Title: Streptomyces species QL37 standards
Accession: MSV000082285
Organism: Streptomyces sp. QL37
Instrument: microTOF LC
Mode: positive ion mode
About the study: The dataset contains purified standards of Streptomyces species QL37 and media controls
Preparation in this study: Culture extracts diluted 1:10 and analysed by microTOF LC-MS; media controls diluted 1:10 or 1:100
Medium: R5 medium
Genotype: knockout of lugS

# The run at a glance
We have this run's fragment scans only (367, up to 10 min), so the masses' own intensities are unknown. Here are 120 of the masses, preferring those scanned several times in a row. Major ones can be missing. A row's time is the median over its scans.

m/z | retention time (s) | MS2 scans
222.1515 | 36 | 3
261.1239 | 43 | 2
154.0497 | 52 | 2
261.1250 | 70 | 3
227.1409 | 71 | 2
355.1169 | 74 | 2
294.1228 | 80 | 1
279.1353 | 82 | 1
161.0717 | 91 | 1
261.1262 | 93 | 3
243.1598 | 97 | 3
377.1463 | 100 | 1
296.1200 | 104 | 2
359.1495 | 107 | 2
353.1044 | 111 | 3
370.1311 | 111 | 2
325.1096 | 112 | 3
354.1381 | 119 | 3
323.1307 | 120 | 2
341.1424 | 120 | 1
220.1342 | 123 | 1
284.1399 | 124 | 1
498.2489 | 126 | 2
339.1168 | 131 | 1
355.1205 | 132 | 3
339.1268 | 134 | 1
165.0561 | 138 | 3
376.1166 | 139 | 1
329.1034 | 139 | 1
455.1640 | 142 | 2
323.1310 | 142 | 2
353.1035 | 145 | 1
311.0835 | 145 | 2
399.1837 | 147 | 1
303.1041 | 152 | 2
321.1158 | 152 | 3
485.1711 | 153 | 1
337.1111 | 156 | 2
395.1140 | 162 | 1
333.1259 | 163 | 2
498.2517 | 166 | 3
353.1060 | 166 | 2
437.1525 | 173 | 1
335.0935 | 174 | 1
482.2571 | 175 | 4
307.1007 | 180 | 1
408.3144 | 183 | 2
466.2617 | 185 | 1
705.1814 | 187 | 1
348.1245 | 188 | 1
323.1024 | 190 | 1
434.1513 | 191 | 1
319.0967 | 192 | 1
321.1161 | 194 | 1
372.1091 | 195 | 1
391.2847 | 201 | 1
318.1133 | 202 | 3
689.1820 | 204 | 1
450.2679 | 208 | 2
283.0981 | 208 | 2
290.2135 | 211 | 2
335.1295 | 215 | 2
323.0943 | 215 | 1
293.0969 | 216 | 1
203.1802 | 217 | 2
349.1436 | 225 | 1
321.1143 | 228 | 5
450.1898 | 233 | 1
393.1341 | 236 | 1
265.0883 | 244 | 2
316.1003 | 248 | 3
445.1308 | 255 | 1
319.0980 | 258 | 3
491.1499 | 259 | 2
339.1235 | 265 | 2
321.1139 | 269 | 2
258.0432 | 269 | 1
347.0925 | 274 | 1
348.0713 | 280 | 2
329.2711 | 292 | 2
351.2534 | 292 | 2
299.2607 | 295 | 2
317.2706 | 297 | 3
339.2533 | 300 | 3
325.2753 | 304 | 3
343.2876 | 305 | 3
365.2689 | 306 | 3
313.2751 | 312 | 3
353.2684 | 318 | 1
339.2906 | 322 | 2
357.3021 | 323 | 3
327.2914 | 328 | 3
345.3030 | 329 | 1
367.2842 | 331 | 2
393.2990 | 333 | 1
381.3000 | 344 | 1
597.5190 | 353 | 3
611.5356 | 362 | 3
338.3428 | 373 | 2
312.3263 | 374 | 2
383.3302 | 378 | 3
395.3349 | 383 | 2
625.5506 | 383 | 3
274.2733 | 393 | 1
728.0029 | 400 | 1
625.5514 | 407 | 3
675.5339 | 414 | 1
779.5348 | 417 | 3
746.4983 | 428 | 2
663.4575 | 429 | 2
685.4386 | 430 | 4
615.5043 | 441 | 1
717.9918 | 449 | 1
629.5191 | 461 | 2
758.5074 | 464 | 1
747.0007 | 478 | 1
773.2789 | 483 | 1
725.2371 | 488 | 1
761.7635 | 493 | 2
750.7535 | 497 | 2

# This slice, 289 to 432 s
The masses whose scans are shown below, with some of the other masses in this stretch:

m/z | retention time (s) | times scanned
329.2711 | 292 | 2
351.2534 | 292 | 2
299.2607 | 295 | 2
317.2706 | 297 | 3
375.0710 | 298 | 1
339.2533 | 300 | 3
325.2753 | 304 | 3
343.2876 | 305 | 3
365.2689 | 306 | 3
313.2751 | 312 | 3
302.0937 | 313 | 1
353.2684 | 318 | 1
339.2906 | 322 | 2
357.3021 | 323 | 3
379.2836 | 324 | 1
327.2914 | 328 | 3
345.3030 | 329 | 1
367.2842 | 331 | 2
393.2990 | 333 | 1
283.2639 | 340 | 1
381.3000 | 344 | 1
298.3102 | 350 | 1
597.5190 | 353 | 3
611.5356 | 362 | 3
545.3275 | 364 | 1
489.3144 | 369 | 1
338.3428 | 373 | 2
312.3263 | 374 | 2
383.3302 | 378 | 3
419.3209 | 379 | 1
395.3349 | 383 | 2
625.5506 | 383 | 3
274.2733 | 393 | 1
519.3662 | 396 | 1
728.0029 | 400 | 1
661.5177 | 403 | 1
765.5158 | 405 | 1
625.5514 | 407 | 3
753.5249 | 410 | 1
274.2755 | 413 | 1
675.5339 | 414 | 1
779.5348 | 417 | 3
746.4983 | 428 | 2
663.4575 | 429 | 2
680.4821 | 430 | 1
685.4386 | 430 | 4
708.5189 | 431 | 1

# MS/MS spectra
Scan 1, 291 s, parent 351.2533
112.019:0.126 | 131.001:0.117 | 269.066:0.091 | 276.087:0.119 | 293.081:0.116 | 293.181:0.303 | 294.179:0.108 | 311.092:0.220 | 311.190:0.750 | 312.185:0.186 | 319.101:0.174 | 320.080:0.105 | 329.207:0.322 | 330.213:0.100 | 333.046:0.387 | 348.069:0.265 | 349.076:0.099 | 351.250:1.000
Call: Ion formula C19H36NaO4+; adduct and structure open. This ion alone may not settle the call. Much of the strong signal is not assigned to this ion.

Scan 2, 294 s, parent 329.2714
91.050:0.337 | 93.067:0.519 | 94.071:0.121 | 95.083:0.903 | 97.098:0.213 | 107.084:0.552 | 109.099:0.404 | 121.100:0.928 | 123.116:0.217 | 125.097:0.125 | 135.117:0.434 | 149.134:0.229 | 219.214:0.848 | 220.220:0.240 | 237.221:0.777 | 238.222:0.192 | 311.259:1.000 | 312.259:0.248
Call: Ion C19H37O4+, likely [M+H]+ of C19H36O4; structure open. Likely class: Glycerolipids.
Peaks:
- 311.259: C19H35O3+ (H2O lost)
- 237.221: C16H29O+ (C3H8O3 lost)
- 149.134: C11H17+
- 135.117: C10H15+
- 125.097: C8H13O+
- 123.116: C9H15+
- 121.100: C9H13+
- 107.084: C8H11+

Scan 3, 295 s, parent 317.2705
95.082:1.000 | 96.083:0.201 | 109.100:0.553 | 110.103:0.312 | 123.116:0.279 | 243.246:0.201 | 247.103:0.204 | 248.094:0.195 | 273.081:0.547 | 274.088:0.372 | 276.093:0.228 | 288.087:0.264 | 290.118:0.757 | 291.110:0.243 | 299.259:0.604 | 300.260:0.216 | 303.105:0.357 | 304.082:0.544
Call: Ion formula probably C18H37O4+. Much of the strong signal is not assigned to this ion.

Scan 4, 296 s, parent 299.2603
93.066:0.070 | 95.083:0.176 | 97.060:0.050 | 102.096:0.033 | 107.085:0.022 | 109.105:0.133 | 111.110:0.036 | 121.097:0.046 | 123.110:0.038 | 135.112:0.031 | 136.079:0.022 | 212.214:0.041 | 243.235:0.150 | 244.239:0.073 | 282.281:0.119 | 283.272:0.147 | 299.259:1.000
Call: Ion formula probably C18H35O3+. A better scan would help confirm this.

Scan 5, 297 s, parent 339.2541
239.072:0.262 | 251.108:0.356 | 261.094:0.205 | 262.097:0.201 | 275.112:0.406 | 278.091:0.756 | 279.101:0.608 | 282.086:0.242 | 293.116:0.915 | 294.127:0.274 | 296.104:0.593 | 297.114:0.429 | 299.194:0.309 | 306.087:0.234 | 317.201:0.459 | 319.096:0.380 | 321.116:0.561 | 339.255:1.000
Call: Ion formula C18H36NaO4+; adduct and structure open. This ion alone may not settle the call. Much of the strong signal is not assigned to this ion.

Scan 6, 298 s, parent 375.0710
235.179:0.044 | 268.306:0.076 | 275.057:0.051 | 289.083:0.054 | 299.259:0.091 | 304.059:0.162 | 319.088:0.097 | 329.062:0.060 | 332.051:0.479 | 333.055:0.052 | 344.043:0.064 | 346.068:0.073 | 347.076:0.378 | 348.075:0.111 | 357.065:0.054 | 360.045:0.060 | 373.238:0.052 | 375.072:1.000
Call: Losses from the precursor: CO to 347.076, CH2O2 to 329.062.

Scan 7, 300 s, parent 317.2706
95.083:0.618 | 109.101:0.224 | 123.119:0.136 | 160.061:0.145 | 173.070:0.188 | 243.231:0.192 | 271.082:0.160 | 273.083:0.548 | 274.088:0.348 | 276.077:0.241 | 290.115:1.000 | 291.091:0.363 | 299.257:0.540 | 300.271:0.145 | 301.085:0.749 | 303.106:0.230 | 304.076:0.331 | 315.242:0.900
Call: Ion formula probably C18H37O4+. Much of the strong signal is not assigned to this ion.

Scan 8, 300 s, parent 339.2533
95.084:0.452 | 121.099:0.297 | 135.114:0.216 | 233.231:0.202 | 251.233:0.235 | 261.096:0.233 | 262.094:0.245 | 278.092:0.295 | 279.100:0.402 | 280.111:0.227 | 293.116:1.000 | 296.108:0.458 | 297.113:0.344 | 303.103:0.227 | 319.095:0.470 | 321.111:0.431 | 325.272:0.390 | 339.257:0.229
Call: Ion formula C18H36NaO4+; adduct and structure open. This ion alone may not settle the call. Much of the strong signal is not assigned to this ion.

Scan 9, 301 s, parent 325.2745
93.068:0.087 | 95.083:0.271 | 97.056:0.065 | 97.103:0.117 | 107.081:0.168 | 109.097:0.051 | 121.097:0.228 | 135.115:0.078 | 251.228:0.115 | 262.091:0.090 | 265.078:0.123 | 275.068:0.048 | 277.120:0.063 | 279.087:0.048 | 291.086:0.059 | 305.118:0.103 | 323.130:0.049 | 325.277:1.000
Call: Ion formula probably C20H37O3+. A better scan would help confirm this. Much of the strong signal is not assigned to this ion.

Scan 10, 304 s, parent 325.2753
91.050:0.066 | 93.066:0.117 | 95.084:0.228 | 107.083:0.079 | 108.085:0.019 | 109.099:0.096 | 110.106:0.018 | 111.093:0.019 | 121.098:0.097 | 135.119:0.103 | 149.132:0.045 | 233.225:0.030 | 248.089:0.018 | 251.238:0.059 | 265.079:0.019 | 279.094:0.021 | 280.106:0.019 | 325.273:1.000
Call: Ion formula C20H37O3+; adduct and structure open.
Peaks:
- 325.273: precursor
- 251.238: C17H31O+ (C3H6O2 lost)
- 233.225: C17H29+ (C3H8O3 lost)
- 149.132: C11H17+
- 135.119: C10H15+
- 95.084: C7H11+

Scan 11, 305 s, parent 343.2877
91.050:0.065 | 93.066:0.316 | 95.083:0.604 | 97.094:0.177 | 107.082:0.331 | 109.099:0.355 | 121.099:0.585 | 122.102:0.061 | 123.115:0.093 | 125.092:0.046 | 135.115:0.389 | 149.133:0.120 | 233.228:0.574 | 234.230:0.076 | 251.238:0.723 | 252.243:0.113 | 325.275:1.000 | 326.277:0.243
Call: Ion C20H39O4+, likely [M+H]+ of C20H38O4; structure open. Likely class: Glycerolipids.
Peaks:
- 325.275: C20H37O3+ (H2O lost)
- 251.238: C17H31O+ (C3H8O3 lost)
- 233.228: C17H29+
- 149.133: C11H17+
- 135.115: C10H15+
- 123.115: C9H15+
- 121.099: C9H13+

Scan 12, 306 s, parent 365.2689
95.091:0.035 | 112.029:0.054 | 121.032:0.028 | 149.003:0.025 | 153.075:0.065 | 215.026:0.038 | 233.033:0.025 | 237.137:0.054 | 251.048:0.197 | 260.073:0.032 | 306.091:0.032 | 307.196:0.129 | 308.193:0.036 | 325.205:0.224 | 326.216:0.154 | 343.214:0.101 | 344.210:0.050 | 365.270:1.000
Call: Comes out with scan 11, and the two masses fit one molecule, C20H38O4, as [M+H]+ there and [M+Na]+ here. The ion is then C20H38NaO4+.

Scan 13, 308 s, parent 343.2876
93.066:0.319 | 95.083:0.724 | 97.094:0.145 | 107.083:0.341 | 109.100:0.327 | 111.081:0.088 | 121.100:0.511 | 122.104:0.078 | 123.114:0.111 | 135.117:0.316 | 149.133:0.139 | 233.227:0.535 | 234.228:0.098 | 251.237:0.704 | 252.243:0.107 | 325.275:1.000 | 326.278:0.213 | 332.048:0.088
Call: Ion C20H39O4+, likely [M+H]+ of C20H38O4; structure open. Likely class: Glycerolipids.
Peaks:
- 325.275: C20H37O3+ (H2O lost)
- 251.237: C17H31O+ (C3H8O3 lost)
- 233.227: C17H29+
- 149.133: C11H17+
- 135.117: C10H15+
- 121.100: C9H13+
- 111.081: C7H11O+
- 109.100: C8H13+

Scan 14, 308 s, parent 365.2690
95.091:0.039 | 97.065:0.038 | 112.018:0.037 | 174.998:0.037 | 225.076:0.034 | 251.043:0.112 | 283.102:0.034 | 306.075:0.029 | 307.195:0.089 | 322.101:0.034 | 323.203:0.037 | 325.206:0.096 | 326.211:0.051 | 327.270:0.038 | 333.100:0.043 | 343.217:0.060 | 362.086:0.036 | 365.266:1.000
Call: Comes out with scan 11, and together they fit one molecule, C20H38O4, as [M+H]+ there and [M+Na]+ here. So this ion is probably C20H38NaO4+.

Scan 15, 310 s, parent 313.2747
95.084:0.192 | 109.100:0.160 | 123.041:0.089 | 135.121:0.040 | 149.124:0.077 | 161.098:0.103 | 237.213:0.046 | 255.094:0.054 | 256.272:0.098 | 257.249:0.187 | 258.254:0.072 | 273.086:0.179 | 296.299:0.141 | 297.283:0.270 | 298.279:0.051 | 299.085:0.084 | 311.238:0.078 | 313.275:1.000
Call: Ion formula probably C19H37O3+. The call may need more than this one scan.

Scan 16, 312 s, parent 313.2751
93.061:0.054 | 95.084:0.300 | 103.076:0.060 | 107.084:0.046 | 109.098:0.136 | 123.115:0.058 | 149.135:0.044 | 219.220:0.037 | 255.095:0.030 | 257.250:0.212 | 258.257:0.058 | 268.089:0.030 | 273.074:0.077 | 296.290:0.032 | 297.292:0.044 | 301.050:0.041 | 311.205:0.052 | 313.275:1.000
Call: Ion formula probably C19H37O3+.

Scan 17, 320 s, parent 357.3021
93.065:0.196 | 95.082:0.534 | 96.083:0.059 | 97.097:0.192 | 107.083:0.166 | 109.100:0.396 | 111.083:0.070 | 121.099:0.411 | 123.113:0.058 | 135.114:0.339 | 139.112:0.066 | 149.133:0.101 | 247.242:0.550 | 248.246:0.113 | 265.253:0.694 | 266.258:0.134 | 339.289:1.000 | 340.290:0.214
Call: Ion C21H41O4+, likely [M+H]+ of C21H40O4; structure open. A better scan would help confirm this.
Peaks:
- 339.289: C21H39O3+ (H2O lost)
- 265.253: C18H33O+ (C3H8O3 lost)
- 247.242: C18H31+
- 149.133: C11H17+
- 139.112: C9H15O+
- 109.100: C8H13+

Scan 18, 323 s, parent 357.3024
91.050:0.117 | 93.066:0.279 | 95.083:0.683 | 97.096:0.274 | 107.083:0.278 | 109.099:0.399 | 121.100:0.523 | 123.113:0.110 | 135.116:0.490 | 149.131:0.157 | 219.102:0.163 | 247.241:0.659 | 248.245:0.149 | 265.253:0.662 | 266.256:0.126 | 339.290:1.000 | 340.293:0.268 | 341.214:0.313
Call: Ion C21H41O4+, likely [M+H]+ of C21H40O4; structure open. Likely class: Glycerolipids.
Peaks:
- 339.290: C21H39O3+ (H2O lost)
- 265.253: C18H33O+ (C3H8O3 lost)
- 247.241: C18H31+
- 149.131: C11H17+
- 135.116: C10H15+
- 121.100: C9H13+
- 109.099: C8H13+

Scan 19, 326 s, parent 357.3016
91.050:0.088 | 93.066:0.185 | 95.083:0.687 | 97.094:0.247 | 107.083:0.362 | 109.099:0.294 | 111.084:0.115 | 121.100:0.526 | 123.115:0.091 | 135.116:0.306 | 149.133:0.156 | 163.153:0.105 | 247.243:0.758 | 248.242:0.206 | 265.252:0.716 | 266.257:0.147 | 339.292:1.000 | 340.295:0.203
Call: Ion C21H41O4+, likely [M+H]+ of C21H40O4; structure open. Likely class: Glycerolipids.
Peaks:
- 339.292: C21H39O3+ (H2O lost)
- 265.252: C18H33O+ (C3H8O3 lost)
- 247.243: C18H31+
- 149.133: C11H17+
- 135.116: C10H15+
- 121.100: C9H13+

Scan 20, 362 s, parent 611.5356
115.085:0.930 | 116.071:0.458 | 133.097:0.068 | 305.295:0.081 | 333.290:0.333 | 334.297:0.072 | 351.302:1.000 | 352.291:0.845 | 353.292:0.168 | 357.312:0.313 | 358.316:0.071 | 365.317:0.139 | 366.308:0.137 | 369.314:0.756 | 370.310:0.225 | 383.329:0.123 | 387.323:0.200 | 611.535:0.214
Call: Ion C36H71N2O5+, likely [M+H]+ of C36H70N2O5; structure open. Likely class: Carboxylic acids and derivatives.
Structure candidates for C36H70N2O5 [M+H]+, most likely first:
- 0.08 CCCCCCCCCCCCCC(CC(=O)NC(CCCN)C(=O)O)OC(=O)CCCCCCCCCCCC(C)C (in silico)
- 0.03 CCCCCCCCCCCCCCC(=O)OC(CCCCCCCCCCCCC)CC(=O)NC(CCCN)C(=O)O (in silico)
- 0.03 CC(C)CCCCCCCCCCCC(=O)OC(CCCCCCCCCCC(C)C)CC(=O)NC(CCCN)C(=O)O (in silico)
- 0.86 something else
Peaks:
- 611.535: precursor
- 387.323: C21H43N2O4+
- 383.329: C22H43N2O3+
- 369.314: C21H41N2O3+
- 365.317: C22H41N2O2+
- 357.312: C20H41N2O3+
- 351.302: C21H39N2O2+
- 334.297: C18H40NO4+
- 333.290: C21H37N2O+
- 305.295: C20H37N2+
- 133.097: C5H13N2O2+
- 116.071: C5H10NO2+
- 115.085: C5H11N2O+

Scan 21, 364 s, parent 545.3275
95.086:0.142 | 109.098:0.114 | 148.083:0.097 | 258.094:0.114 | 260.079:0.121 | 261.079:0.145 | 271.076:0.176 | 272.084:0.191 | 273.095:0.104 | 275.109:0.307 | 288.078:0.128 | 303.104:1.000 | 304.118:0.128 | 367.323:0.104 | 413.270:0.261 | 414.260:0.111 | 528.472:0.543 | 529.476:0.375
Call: Small ions: 95.086 C7H11+.

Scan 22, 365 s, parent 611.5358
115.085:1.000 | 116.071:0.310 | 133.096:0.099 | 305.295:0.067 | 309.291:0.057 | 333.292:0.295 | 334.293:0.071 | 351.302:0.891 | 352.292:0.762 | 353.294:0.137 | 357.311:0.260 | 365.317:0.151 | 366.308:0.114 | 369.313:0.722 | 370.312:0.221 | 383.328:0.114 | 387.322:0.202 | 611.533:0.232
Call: Ion C36H71N2O5+, likely [M+H]+ of C36H70N2O5; structure open. Likely class: Carboxylic acids and derivatives.
Structure candidates for C36H70N2O5 [M+H]+, most likely first:
- 0.08 CCCCCCCCCCCCCC(CC(=O)NC(CCCN)C(=O)O)OC(=O)CCCCCCCCCCCC(C)C (in silico)
- 0.03 CCCCCCCCCCCCCCC(=O)OC(CCCCCCCCCCCCC)CC(=O)NC(CCCN)C(=O)O (in silico)
- 0.03 CC(C)CCCCCCCCCCCC(=O)OC(CCCCCCCCCCC(C)C)CC(=O)NC(CCCN)C(=O)O (in silico)
- 0.86 something else
Peaks:
- 611.533: precursor
- 387.322: C21H43N2O4+
- 383.328: C22H43N2O3+
- 369.313: C21H41N2O3+
- 365.317: C22H41N2O2+
- 357.311: C20H41N2O3+
- 351.302: C21H39N2O2+
- 333.292: C21H37N2O+
- 309.291: C19H37N2O+
- 305.295: C20H37N2+
- 133.096: C5H13N2O2+
- 116.071: C5H10NO2+
- 115.085: C5H11N2O+

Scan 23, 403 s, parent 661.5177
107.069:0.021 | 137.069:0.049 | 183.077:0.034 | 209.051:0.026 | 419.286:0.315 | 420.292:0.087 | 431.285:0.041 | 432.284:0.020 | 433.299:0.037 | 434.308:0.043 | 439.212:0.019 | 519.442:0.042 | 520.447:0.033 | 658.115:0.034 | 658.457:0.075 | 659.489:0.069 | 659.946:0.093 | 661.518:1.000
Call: Ion formula probably C39H74KO5+. This ion alone may not settle the call.

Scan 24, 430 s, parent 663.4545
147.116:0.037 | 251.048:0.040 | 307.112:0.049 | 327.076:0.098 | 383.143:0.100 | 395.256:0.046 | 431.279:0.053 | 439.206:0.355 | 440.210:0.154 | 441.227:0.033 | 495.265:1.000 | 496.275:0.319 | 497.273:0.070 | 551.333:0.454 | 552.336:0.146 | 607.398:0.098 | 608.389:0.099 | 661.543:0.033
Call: Putatively Tris(2,4-di-tert-butylphenyl)phosphate (C42H63O4P, [M+H]+): CC(C)(C)c1ccc(OP(=O)(Oc2ccc(C(C)(C)C)cc2C(C)(C)C)Oc2ccc(C(C)(C)C)cc2C(C)(C)C)c(C(C)(C)C)c1 Isomers are not excluded. Belongs to Organic acids and derivatives / Organic phosphoric acids and derivatives.
Peaks:
- 607.398: C38H56O4P+ (C4H8 lost)
- 551.333: C34H48O4P+
- 495.265: C30H40O4P+
- 439.206: C26H32O4P+
- 383.143: C22H24O4P+
- 327.076: C18H16O4P+

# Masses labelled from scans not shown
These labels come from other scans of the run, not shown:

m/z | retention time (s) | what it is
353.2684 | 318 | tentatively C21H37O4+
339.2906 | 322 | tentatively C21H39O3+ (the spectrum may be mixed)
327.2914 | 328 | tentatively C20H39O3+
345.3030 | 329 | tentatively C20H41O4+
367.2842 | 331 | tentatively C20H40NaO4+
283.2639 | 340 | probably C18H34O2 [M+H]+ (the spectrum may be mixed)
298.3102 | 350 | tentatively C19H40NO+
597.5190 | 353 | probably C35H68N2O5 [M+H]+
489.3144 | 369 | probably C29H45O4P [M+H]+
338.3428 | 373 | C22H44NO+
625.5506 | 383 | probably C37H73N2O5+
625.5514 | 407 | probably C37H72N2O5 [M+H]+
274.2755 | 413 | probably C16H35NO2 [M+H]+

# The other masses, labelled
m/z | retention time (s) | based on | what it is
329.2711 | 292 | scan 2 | probably C19H36O4 [M+H]+
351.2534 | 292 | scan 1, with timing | probably [M+Na]+ of the molecule that gives 329.2711 (C19H36O4)
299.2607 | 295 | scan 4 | tentatively C18H35O3+
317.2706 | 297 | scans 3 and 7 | tentatively C18H37O4+ (the spectrum may be mixed)
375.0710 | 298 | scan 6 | no label
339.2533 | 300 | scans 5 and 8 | probably C18H36NaO4+ (the spectrum may be mixed)
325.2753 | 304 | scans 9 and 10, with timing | probably [M+H-H2O]+ of the molecule that gives 343.2876 (C20H38O4)
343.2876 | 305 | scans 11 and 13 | probably C20H38O4 [M+H]+
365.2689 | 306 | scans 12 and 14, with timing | probably [M+Na]+ of the molecule that gives 343.2876 (C20H38O4)
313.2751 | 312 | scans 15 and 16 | tentatively C19H37O3+
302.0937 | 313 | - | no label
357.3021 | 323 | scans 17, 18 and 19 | probably C21H40O4 [M+H]+
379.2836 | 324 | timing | probably [M+Na]+ of the molecule that gives 357.3021 (C21H40O4)
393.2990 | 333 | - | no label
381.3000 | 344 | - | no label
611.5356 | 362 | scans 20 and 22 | probably C36H70N2O5 [M+H]+
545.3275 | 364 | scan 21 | no label
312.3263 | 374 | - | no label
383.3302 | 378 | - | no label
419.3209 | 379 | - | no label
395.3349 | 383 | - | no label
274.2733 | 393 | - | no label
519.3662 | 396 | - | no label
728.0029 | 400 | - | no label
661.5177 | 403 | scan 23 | tentatively C39H74KO5+
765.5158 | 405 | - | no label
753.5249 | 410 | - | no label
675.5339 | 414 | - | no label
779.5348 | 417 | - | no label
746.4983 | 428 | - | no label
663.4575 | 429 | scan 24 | putatively Tris(2,4-di-tert-butylphenyl)phosphate, C42H63O4P [M+H]+, usually a lab contaminant
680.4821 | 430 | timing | probably [M+NH4]+ of the molecule that gives 663.4575 (putatively Tris(2,4-di-tert-butylphenyl)phosphate), usually a lab contaminant
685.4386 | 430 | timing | probably [M+Na]+ of the molecule that gives 663.4575 (putatively Tris(2,4-di-tert-butylphenyl)phosphate), usually a lab contaminant
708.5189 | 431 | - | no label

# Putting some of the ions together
- At 292 s, 2 masses probably come from one molecule, C19H36O4: 329.2711 [M+H]+ and 351.2534 [M+Na]+.
- At 305 s, 3 masses probably come from one molecule, C20H38O4: 343.2876 [M+H]+, 365.2689 [M+Na]+ and 325.2753 [M+H-H2O]+.
- At 323 s, 2 masses probably come from one molecule, C21H40O4: 357.3021 [M+H]+ and 379.2836 [M+Na]+.
- At 429 s, 3 masses probably come from one molecule, putatively Tris(2,4-di-tert-butylphenyl)phosphate (C42H63O4P), usually a lab contaminant: 663.4575 [M+H]+, 685.4386 [M+Na]+ and 680.4821 [M+NH4]+.